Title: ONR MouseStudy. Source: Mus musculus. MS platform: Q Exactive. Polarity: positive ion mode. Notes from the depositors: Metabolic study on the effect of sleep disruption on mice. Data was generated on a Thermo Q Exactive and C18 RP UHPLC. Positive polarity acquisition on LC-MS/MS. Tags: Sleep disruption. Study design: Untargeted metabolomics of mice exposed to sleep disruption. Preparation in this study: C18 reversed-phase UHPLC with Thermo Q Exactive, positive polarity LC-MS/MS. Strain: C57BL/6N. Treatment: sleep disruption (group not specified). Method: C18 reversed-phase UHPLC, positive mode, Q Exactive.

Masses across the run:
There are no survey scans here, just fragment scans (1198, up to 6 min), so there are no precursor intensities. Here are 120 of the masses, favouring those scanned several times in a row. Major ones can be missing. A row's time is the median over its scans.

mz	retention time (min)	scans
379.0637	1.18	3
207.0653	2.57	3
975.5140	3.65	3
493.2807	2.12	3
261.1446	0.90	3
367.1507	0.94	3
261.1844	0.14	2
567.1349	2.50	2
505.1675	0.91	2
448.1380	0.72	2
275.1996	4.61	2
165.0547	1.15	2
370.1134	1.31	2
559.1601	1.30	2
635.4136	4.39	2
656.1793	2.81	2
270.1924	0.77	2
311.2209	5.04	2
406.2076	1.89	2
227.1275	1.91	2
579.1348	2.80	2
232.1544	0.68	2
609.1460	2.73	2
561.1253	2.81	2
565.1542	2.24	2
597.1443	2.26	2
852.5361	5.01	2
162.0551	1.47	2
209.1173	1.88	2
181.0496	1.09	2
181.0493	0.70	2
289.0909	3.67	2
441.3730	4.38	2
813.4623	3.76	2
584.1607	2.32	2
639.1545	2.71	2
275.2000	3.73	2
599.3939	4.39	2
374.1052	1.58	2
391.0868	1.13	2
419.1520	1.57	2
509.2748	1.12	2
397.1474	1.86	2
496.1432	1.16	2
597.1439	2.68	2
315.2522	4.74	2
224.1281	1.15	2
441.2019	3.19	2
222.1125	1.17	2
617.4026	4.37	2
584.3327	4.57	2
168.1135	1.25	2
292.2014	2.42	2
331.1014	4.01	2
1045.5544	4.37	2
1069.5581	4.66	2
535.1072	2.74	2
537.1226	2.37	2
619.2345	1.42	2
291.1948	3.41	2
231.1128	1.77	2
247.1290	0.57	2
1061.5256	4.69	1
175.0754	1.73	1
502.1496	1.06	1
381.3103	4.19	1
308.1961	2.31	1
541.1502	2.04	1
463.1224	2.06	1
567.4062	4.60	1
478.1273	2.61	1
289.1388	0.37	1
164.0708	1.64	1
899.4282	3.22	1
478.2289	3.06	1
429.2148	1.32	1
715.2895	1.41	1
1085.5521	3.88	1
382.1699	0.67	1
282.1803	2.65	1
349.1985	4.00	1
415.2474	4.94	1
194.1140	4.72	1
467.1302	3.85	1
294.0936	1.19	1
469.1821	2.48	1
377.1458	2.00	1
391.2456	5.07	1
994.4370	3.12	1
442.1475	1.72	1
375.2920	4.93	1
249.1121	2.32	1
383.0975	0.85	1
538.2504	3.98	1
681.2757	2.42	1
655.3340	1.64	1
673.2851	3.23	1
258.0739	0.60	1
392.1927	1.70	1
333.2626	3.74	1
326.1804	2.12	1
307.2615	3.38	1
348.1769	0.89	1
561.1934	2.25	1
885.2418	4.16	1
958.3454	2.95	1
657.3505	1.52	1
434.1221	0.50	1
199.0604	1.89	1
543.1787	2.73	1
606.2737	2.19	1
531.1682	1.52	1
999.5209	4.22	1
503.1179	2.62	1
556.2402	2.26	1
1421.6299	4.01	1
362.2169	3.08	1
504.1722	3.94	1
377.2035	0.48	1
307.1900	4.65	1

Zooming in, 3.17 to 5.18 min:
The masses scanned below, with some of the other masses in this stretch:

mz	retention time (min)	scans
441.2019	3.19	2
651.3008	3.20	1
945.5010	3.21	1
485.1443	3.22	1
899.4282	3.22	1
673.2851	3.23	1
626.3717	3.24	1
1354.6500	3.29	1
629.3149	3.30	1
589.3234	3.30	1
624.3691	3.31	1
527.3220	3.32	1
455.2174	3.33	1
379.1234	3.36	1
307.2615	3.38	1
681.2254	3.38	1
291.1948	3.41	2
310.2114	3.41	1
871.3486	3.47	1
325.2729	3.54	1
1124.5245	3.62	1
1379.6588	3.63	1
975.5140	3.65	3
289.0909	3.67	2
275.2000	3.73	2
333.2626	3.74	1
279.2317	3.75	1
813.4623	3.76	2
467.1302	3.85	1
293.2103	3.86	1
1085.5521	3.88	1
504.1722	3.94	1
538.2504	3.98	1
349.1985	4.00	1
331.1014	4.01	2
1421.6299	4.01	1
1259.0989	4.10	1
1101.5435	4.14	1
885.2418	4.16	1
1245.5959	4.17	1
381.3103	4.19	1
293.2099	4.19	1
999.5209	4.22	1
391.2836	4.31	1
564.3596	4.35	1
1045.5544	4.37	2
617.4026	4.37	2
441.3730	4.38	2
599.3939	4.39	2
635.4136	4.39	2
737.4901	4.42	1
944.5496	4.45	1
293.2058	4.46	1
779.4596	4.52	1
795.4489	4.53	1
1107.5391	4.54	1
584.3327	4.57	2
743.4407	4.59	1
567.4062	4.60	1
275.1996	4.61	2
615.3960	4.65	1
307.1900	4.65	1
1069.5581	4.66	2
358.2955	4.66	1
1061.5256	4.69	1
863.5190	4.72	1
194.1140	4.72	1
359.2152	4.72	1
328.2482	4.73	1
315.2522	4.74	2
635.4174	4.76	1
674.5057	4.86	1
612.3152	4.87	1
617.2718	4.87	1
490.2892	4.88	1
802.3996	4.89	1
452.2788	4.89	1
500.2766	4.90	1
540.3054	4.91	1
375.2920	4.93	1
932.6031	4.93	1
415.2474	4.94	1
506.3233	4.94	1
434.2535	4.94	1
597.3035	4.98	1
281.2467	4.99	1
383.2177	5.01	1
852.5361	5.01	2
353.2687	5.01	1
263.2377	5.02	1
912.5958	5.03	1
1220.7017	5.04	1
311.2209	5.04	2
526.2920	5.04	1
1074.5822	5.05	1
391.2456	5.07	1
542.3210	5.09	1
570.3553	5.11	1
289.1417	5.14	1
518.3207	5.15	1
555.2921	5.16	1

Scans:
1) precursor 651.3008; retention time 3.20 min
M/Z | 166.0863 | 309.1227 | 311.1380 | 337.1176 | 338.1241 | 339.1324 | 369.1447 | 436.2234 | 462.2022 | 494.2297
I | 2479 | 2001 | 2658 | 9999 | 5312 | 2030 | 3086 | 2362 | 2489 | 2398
Unassigned.

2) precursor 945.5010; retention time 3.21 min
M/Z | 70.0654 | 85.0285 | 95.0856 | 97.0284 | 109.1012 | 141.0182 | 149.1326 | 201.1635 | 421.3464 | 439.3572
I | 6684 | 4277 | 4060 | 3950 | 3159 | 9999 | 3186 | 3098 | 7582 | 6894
By mass alone: 149.1326 C11H17+, 109.1012 C8H13+, 97.0284 C5H5O2+, 95.0856 C7H11+, 85.0285 C4H5O2+, 70.0654 C4H8N+.

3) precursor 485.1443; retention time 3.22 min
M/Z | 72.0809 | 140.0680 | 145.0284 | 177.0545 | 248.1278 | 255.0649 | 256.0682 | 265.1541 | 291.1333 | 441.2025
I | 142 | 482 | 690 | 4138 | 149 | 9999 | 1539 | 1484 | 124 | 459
Likely formula C25H24O10 ([M+H]+, ion C25H25O10+). Confidence 0.82.
Peak assignments:
  255.0649 C15H11O4+
  177.0545 C10H9O3+
  145.0284 C9H5O2+
Chance of each structure for C25H24O10 [M+H]+:
  CC=CC(=O)OCC1OC(Oc2ccc3c(=O)c(-c4ccc(O)cc4)coc3c2)C(O)C(O)C1O (in silico), p=0.21
  other, p=0.79

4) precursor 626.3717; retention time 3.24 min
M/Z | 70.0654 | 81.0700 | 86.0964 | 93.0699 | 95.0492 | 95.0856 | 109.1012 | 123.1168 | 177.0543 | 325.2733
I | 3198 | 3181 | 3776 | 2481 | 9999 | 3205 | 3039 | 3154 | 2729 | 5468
By mass alone: 123.1168 C9H15+, 109.1012 C8H13+, 95.0856 C7H11+, 95.0492 C6H7O+, 93.0699 C7H9+, 86.0964 C5H12N+, 81.0700 C6H9+, 70.0654 C4H8N+. Formula candidates: C29H56NO13+ 0.27.

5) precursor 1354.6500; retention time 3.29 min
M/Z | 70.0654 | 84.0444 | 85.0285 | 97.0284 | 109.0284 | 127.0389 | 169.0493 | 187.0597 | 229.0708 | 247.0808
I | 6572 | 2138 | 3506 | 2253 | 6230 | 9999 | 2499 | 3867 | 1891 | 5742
By mass alone: 109.0284 C6H5O2+, 97.0284 C5H5O2+, 85.0285 C4H5O2+, 84.0444 C4H6NO+, 70.0654 C4H8N+.

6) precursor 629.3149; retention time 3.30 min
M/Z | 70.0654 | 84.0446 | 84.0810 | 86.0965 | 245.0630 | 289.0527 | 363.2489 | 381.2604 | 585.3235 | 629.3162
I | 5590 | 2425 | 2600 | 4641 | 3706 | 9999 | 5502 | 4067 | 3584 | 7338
Neutral losses: CO2 to 585.3235. By mass alone: 86.0965 C5H12N+, 84.0810 C5H10N+, 84.0446 C4H6NO+, 70.0654 C4H8N+.

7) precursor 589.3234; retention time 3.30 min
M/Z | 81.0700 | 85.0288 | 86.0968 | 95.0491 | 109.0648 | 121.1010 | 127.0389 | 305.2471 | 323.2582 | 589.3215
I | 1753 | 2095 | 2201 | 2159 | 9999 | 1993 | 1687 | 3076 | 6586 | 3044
By mass alone: 121.1010 C9H13+, 109.0648 C7H9O+, 86.0968 C5H12N+, 85.0288 C4H5O2+, 81.0700 C6H9+.

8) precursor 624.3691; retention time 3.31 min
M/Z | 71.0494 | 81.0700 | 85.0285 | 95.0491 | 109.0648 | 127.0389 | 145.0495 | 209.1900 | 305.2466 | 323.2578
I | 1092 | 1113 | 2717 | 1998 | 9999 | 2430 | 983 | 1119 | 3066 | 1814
By mass alone: 109.0648 C7H9O+, 95.0491 C6H7O+, 85.0285 C4H5O2+, 81.0700 C6H9+, 71.0494 C4H7O+. Formula candidates: C40H50NO5+ 0.19; C28H54N3O12+ 0.16.

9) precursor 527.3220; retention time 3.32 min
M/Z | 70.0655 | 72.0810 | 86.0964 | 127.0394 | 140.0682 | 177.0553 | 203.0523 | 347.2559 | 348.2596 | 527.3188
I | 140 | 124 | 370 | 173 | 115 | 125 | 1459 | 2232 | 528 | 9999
By mass alone: 86.0964 C5H12N+, 72.0810 C4H10N+, 70.0655 C4H8N+.

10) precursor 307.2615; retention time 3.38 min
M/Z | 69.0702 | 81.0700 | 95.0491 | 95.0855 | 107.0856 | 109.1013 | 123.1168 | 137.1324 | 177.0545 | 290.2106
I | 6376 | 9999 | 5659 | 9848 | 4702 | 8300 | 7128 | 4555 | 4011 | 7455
C20H34O2, [M+H]+: FA 18:3 ethyl ester or an isomer (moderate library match). Could also be FA 20:3.
Peak assignments:
  137.1324 C10H17+ (C10H18O2 lost)
  123.1168 C9H15+ (C11H20O2 lost)
  109.1013 C8H13+ (C12H22O2 lost)
  107.0856 C8H11+
  95.0855 C7H11+
  81.0700 C6H9+
  69.0702 C5H9+

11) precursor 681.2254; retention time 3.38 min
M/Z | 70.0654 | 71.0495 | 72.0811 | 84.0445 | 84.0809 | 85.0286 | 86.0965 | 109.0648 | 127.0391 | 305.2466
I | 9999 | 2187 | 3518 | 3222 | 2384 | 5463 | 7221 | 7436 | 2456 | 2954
By mass alone: 109.0648 C7H9O+, 86.0965 C5H12N+, 85.0286 C4H5O2+, 84.0809 C5H10N+, 84.0445 C4H6NO+, 72.0811 C4H10N+, 71.0495 C4H7O+, 70.0654 C4H8N+.

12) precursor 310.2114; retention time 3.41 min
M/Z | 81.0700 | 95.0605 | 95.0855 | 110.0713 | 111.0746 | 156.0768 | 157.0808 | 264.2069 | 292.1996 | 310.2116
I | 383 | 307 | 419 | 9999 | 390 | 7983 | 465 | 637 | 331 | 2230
[M+H]+ of C16H27N3O3; best candidate, uncertain: C10:0 N-Acyl Histidine, CCCCCCCCCC(=O)NC(Cc1cnc[nH]1)C(=O)O. Confidence 0.59.
Peak assignments:
  310.2116 C16H28N3O3+ (precursor)
  264.2069 C15H26N3O+ (CH2O2 lost)
  156.0768 C6H10N3O2+ (C10H18O lost)
  110.0713 C5H8N3+
  95.0855 C7H11+
Chance of each structure for C16H27N3O3 [M+H]+:
  C10:0 N-Acyl Histidine, CCCCCCCCCC(=O)NC(Cc1cnc[nH]1)C(=O)O, p=0.59
  other, p=0.41

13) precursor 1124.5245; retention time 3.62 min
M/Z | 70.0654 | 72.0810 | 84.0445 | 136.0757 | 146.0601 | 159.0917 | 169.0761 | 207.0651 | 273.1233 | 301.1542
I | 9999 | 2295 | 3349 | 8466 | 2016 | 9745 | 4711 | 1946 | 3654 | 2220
By mass alone: 159.0917 C10H11N2+, 136.0757 C8H10NO+, 84.0445 C4H6NO+, 72.0810 C4H10N+, 70.0654 C4H8N+.

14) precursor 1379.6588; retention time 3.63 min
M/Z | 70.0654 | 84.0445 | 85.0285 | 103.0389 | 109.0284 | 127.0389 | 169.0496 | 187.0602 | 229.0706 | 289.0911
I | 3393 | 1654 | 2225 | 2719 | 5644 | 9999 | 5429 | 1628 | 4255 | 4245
By mass alone: 109.0284 C6H5O2+, 103.0389 C4H7O3+, 85.0285 C4H5O2+, 84.0445 C4H6NO+, 70.0654 C4H8N+.

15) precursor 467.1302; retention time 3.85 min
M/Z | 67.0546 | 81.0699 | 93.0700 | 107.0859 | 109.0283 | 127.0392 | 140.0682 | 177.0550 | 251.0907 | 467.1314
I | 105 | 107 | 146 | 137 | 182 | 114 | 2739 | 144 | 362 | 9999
Best ion formula, uncertain: C23H24NaO9+. This ion alone may not settle the call.

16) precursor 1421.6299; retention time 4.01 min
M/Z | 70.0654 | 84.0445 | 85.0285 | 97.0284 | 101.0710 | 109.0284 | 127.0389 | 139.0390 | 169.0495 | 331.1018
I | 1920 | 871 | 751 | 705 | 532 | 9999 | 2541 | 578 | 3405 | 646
By mass alone: 139.0390 C7H7O3+, 109.0284 C6H5O2+, 101.0710 C4H9N2O+, 97.0284 C5H5O2+, 85.0285 C4H5O2+, 84.0445 C4H6NO+, 70.0654 C4H8N+.

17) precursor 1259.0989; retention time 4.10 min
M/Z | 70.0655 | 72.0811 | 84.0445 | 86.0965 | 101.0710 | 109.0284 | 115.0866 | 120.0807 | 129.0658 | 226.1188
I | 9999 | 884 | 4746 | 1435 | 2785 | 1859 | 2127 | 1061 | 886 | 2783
By mass alone: 129.0658 C5H9N2O2+, 120.0807 C8H10N+, 115.0866 C5H11N2O+, 109.0284 C6H5O2+, 101.0710 C4H9N2O+, 86.0965 C5H12N+, 84.0445 C4H6NO+, 72.0811 C4H10N+, 70.0655 C4H8N+.

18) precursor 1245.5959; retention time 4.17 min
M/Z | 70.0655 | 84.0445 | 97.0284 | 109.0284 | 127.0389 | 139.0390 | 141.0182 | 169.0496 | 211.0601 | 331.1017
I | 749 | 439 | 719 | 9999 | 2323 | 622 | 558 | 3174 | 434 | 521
[M+H]+ of C60H92O27; a weak lead is Soyasaponin Ah, CC(=O)OCC1OC(OC2C(O)COC(OC3C(O)C(C)(C)CC4C5=CCC6C7(C)CCC(OC8OC(C(=O)O)C(O)C(O)C8OC8OCC(O)C(O)C8O)C(C)(CO)C7CCC6(C)C5(C)CCC43C)C2O)C(OC(C)=O)C(OC(C)=O)C1OC(C)=O or something close to it. Confidence 0.51.
Peak assignments:
  331.1017 C14H19O9+
  211.0601 C10H11O5+
  169.0496 C8H9O4+
  141.0182 C6H5O4+
  139.0390 C7H7O3+
  109.0284 C6H5O2+
  97.0284 C5H5O2+

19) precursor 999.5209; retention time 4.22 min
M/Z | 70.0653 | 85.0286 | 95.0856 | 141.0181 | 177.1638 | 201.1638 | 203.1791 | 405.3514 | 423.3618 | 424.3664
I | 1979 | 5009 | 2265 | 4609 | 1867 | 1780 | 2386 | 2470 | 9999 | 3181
By mass alone: 95.0856 C7H11+, 85.0286 C4H5O2+, 70.0653 C4H8N+.

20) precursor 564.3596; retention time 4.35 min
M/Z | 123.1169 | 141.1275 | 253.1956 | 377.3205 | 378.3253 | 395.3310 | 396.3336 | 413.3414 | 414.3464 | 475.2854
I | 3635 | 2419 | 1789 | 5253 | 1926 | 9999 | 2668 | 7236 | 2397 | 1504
Likely formula C28H50O8S ([M+NH4]+, ion C28H54NO8S+).

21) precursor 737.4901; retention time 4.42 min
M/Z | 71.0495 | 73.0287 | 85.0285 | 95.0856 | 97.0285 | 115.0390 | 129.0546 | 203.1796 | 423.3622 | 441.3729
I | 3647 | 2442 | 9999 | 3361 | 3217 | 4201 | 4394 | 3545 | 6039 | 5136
By mass alone: 129.0546 C6H9O3+, 115.0390 C5H7O3+, 97.0285 C5H5O2+, 95.0856 C7H11+, 85.0285 C4H5O2+, 73.0287 C3H5O2+, 71.0495 C4H7O+.

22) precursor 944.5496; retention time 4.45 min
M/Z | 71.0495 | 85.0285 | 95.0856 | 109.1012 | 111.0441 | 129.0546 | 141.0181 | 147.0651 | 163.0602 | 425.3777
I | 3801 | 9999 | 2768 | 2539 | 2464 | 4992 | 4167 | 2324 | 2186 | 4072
[M+NH4]+ of C48H78O17; a weak lead is CC1OC(OC2C(OC3C(OC4CCC5(C)C(CCC6(C)C5CC=C5C7CC(C)(C)CC(O)C7(C)CCC56C)C4(C)C)OC(C(=O)O)C(O)C3O)OC(CO)C(O)C2O)C(O)C(O)C1O or something close to it. Confidence 0.67.
Peak assignments:
  425.3777 C30H49O+
  163.0602 C6H11O5+
  147.0651 C6H11O4+
  141.0181 C6H5O4+
  129.0546 C6H9O3+
  111.0441 C6H7O2+
  109.1012 C8H13+
  95.0856 C7H11+
  85.0285 C4H5O2+
  71.0495 C4H7O+

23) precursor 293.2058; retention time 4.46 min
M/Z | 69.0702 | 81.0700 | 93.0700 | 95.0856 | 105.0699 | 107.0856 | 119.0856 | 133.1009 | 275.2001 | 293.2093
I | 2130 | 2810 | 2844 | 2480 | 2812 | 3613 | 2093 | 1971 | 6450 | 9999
By mass alone: 133.1009 C10H13+, 119.0856 C9H11+, 107.0856 C8H11+, 105.0699 C8H9+, 95.0856 C7H11+, 93.0700 C7H9+, 81.0700 C6H9+, 69.0702 C5H9+.

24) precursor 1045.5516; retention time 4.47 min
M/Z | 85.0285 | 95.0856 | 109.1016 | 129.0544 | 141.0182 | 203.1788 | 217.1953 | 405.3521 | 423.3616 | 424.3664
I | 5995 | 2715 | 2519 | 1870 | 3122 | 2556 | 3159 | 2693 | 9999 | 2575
By mass alone: 109.1016 C8H13+, 95.0856 C7H11+, 85.0285 C4H5O2+.

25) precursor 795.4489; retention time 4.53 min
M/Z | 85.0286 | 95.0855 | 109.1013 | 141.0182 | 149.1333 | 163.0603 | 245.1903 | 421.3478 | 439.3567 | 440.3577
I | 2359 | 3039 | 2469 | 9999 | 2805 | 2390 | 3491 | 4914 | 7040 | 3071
Likely formula C42H66O14 ([M+H]+, ion C42H67O14+). Confidence 0.87. Likely class: Prenol lipids.
Peak assignments:
  439.3567 C30H47O2+
  421.3478 C30H45O+
  245.1903 C17H25O+
  163.0603 C6H11O5+
  149.1333 C11H17+
  141.0182 C6H5O4+
  109.1013 C8H13+
  95.0855 C7H11+
  85.0286 C4H5O2+
Chance of each structure for C42H66O14 [M+H]+:
  CC1(C)CC(=O)C2(C)CCC3(C)C(=CCC4C5(C)CCC(OC6OC(C(=O)O)C(O)C(O)C6OC6OC(CO)C(O)C(O)C6O)C(C)(CO)C5CCC43C)C2C1, p=0.14
  other, p=0.86

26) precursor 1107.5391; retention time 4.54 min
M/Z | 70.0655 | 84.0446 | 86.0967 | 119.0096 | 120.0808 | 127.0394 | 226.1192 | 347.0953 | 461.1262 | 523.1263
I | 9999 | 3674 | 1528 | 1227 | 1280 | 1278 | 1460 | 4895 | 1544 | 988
By mass alone: 120.0808 C8H10N+, 86.0967 C5H12N+, 84.0446 C4H6NO+, 70.0655 C4H8N+.

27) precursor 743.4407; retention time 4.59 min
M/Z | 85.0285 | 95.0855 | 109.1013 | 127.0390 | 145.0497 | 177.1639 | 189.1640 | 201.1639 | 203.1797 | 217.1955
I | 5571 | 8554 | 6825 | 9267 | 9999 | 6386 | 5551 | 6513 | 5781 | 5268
By mass alone: 109.1013 C8H13+, 95.0855 C7H11+, 85.0285 C4H5O2+.

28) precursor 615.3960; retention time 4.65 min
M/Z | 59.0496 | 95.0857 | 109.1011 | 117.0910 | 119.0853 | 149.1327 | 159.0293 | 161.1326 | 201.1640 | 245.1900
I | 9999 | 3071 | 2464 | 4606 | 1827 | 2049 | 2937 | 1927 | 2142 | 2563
By mass alone: 161.1326 C12H17+, 149.1327 C11H17+, 119.0853 C9H11+, 117.0910 C6H13O2+, 109.1011 C8H13+, 95.0857 C7H11+, 59.0496 C3H7O+. Formula candidates: C29H59O13+ 0.27.

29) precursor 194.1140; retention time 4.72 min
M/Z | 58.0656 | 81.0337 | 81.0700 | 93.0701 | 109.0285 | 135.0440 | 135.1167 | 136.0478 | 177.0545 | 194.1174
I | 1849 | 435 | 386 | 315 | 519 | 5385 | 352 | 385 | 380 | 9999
By mass alone: 135.1167 C10H15+, 81.0700 C6H9+, 58.0656 C3H8N+.

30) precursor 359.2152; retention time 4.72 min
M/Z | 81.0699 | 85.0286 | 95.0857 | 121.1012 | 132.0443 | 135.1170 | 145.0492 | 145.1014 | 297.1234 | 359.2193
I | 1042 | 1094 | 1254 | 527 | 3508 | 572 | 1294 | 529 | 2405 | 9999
By mass alone: 145.1014 C11H13+, 135.1170 C10H15+, 121.1012 C9H13+, 95.0857 C7H11+, 85.0286 C4H5O2+, 81.0699 C6H9+.

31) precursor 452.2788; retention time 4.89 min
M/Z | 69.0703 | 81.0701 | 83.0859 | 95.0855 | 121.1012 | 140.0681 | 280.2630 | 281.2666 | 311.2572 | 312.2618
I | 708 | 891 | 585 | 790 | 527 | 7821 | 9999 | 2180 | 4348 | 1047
Fragments are those of a lysophosphatidylethanolamine. Mass fits LPE 16:1, C21H42NO7P, as [M+H]+. Double-bond position and branching are not determined.
Peak assignments:
  311.2572 C19H35O3+ (C2H8NO4P lost)
  280.2630 C18H34NO+ (C3H9O6P lost)
  121.1012 C9H13+
  95.0855 C7H11+
  83.0859 C6H11+
  81.0701 C6H9+
  69.0703 C5H9+

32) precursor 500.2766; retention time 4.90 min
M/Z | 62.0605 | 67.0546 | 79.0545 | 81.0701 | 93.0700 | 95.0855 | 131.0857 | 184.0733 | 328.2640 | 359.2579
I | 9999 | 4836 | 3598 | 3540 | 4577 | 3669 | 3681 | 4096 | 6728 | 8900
Composition C25H43NO7P+; not identified further. Confidence 1.00. Likely class: Glycerophospholipids.
Peak assignments:
  359.2579 C23H35O3+ (C2H8NO4P lost)
  328.2640 C22H34NO+ (C3H9O6P lost)
  184.0733 C5H15NO4P+
  131.0857 C10H11+
  95.0855 C7H11+
  93.0700 C7H9+
  81.0701 C6H9+
  79.0545 C6H7+
  67.0546 C5H7+
  62.0605 C2H8NO+

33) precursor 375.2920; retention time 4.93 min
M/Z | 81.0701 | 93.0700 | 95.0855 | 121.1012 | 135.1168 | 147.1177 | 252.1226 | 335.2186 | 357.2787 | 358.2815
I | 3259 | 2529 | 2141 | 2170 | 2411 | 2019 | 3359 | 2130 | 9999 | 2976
By mass alone: 135.1168 C10H15+, 121.1012 C9H13+, 95.0855 C7H11+, 93.0700 C7H9+, 81.0701 C6H9+.

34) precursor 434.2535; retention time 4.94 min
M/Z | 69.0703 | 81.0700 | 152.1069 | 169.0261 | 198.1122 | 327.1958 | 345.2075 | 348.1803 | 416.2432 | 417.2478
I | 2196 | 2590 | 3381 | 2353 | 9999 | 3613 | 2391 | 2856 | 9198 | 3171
Likely formula C24H35NO6 ([M+H]+, ion C24H36NO6+). Confidence 0.86.
Peak assignments:
  416.2432 C24H34NO5+ (H2O lost)
  348.1803 C19H26NO5+ (C5H10O lost)
  345.2075 C21H29O4+ (C3H7NO2 lost)
  327.1958 C21H27O3+ (C3H9NO3 lost)
  198.1122 C10H16NO3+
  152.1069 C9H14NO+
  81.0700 C6H9+
  69.0703 C5H9+

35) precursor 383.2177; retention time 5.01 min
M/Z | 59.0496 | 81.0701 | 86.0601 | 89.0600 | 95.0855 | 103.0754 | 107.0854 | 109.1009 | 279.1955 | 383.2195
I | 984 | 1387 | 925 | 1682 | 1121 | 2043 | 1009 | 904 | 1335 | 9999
Formula candidates: C19H31N2O6+ 0.86. If right, neutral C19H30N2O6, [M+H]+. Assuming C19H31N2O6+: peaks explained: 279.1955 C17H27O3+, 109.1009 C8H13+, 107.0854 C8H11+, 103.0754 C5H11O2+, 95.0855 C7H11+, 89.0600 C4H9O2+, 86.0601 C4H8NO+, 81.0701 C6H9+, 59.0496 C3H7O+.

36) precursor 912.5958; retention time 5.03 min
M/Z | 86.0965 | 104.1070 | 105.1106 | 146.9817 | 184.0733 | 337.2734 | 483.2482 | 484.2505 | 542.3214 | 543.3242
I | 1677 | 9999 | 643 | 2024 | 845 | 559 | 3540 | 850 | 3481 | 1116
By mass alone: 104.1070 C5H14NO+, 86.0965 C5H12N+.

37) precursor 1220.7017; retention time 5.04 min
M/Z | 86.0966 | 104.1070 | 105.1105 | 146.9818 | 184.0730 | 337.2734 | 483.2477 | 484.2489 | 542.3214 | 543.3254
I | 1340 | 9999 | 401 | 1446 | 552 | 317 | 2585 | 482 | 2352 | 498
By mass alone: 104.1070 C5H14NO+, 86.0966 C5H12N+.

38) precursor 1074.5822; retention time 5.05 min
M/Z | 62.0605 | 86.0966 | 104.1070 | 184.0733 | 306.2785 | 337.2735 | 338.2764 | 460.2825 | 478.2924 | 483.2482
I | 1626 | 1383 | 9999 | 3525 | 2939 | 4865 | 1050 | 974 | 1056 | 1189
By mass alone: 104.1070 C5H14NO+, 86.0966 C5H12N+, 62.0605 C2H8NO+.

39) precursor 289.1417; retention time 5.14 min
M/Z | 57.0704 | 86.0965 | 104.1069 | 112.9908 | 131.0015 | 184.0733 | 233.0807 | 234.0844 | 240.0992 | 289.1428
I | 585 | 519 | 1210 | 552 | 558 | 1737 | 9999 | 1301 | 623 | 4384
By mass alone: 104.1069 C5H14NO+, 86.0965 C5H12N+, 57.0704 C4H9+.

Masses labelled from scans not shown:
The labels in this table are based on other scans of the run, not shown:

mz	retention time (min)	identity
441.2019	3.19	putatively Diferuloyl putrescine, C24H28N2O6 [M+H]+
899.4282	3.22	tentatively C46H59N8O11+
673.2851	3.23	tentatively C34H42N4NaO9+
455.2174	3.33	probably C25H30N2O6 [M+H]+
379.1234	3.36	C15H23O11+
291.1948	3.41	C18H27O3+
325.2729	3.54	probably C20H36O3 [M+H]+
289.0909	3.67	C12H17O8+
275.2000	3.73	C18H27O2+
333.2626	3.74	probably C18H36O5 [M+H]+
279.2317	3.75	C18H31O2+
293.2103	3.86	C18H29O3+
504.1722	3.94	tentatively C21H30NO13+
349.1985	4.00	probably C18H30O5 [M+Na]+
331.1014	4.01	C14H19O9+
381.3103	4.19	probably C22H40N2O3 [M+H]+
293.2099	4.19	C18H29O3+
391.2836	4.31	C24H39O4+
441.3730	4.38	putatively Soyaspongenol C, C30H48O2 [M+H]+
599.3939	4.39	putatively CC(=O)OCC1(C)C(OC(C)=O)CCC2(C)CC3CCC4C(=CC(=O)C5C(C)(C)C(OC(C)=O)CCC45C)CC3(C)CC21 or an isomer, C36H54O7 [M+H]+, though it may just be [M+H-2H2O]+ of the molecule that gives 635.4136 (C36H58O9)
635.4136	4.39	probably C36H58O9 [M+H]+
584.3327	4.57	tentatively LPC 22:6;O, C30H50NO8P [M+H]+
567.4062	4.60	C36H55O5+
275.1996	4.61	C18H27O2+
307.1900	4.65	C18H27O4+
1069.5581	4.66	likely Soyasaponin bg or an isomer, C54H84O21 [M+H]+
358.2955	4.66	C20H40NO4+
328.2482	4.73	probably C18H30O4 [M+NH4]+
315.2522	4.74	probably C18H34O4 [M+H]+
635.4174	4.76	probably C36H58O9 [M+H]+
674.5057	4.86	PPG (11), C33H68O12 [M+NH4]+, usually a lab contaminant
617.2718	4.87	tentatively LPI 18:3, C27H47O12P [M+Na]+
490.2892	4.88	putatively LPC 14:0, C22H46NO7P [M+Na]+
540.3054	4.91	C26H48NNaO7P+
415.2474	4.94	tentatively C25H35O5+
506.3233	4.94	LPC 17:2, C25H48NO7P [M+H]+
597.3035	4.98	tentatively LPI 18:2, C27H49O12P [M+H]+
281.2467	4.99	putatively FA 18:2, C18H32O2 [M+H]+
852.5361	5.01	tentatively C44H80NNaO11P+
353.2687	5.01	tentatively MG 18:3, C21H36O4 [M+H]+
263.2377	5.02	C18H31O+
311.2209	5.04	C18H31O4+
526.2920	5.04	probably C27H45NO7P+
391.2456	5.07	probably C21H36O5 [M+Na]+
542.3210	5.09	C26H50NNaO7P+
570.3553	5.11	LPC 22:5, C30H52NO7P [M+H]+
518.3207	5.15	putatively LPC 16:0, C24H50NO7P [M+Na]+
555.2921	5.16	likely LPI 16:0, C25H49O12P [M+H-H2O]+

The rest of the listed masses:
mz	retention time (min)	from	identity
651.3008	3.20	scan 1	unknown
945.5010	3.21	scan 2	unknown
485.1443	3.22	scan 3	probably C25H24O10 [M+H]+
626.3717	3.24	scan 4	unknown
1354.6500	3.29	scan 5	unknown
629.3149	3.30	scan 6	unknown
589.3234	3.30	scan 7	unknown
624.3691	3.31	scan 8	unknown
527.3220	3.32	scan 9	unknown
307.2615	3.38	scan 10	tentatively FA 18:3 ethyl ester or an isomer, C20H34O2 [M+H]+
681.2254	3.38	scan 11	unknown
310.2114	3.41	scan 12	tentatively C10:0 N-Acyl Histidine, C16H27N3O3 [M+H]+
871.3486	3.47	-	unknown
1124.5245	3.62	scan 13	unknown
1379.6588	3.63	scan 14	unknown
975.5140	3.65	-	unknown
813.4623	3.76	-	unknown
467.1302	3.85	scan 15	tentatively C23H24NaO9+
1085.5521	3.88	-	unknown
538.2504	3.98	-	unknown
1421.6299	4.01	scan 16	unknown
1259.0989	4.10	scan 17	unknown
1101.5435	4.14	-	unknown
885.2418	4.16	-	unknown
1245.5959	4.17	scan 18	tentatively Soyasaponin Ah or an isomer, C60H92O27 [M+H]+
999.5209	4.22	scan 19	unknown
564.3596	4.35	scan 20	probably C28H50O8S [M+NH4]+
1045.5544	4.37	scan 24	unknown
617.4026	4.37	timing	probably [M+H-H2O]+ of the molecule that gives 635.4136 (C36H58O9)
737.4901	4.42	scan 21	unknown
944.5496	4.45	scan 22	tentatively CC1OC(OC2C(OC3C(OC4CCC5(C)C(CCC6(C)C5CC=C5C7CC(C)(C)CC(O)C7(C)CCC56C)C4(C)C)OC(C(=O)O)C(O)C3O)OC(CO)C(O)C2O)C(O)C(O)C1O or an isomer, C48H78O17 [M+NH4]+
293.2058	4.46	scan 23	unknown
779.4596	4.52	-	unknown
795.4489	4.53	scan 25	probably C42H66O14 [M+H]+
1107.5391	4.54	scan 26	unknown
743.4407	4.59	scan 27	unknown
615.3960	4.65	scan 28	unknown
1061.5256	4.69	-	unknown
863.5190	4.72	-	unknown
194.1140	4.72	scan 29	unknown
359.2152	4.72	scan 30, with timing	probably [M+2Na-H]+ of the molecule that gives 315.2522 (C18H34O4)
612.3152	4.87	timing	probably [M+NH4]+ of the molecule that gives 617.2718 (tentatively LPI 18:3)
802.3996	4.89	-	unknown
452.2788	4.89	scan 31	LPE 16:1, C21H42NO7P [M+H]+
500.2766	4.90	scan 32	C25H43NO7P+
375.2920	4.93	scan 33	unknown
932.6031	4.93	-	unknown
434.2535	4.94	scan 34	probably C24H35NO6 [M+H]+
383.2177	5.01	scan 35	unknown
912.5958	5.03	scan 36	unknown
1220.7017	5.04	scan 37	unknown
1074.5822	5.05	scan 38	unknown
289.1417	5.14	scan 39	unknown

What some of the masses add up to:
- At 4.39 min, 2 masses probably come from one molecule, C36H58O9: 635.4136 [M+H]+ and 617.4026 [M+H-H2O]+.
- At 4.74 min, 2 masses probably come from one molecule, C18H34O4: 315.2522 [M+H]+ and 359.2152 [M+2Na-H]+.
- At 4.87 min, 2 masses probably come from one molecule, tentatively LPI 18:3 (C27H47O12P): 617.2718 [M+Na]+ and 612.3152 [M+NH4]+.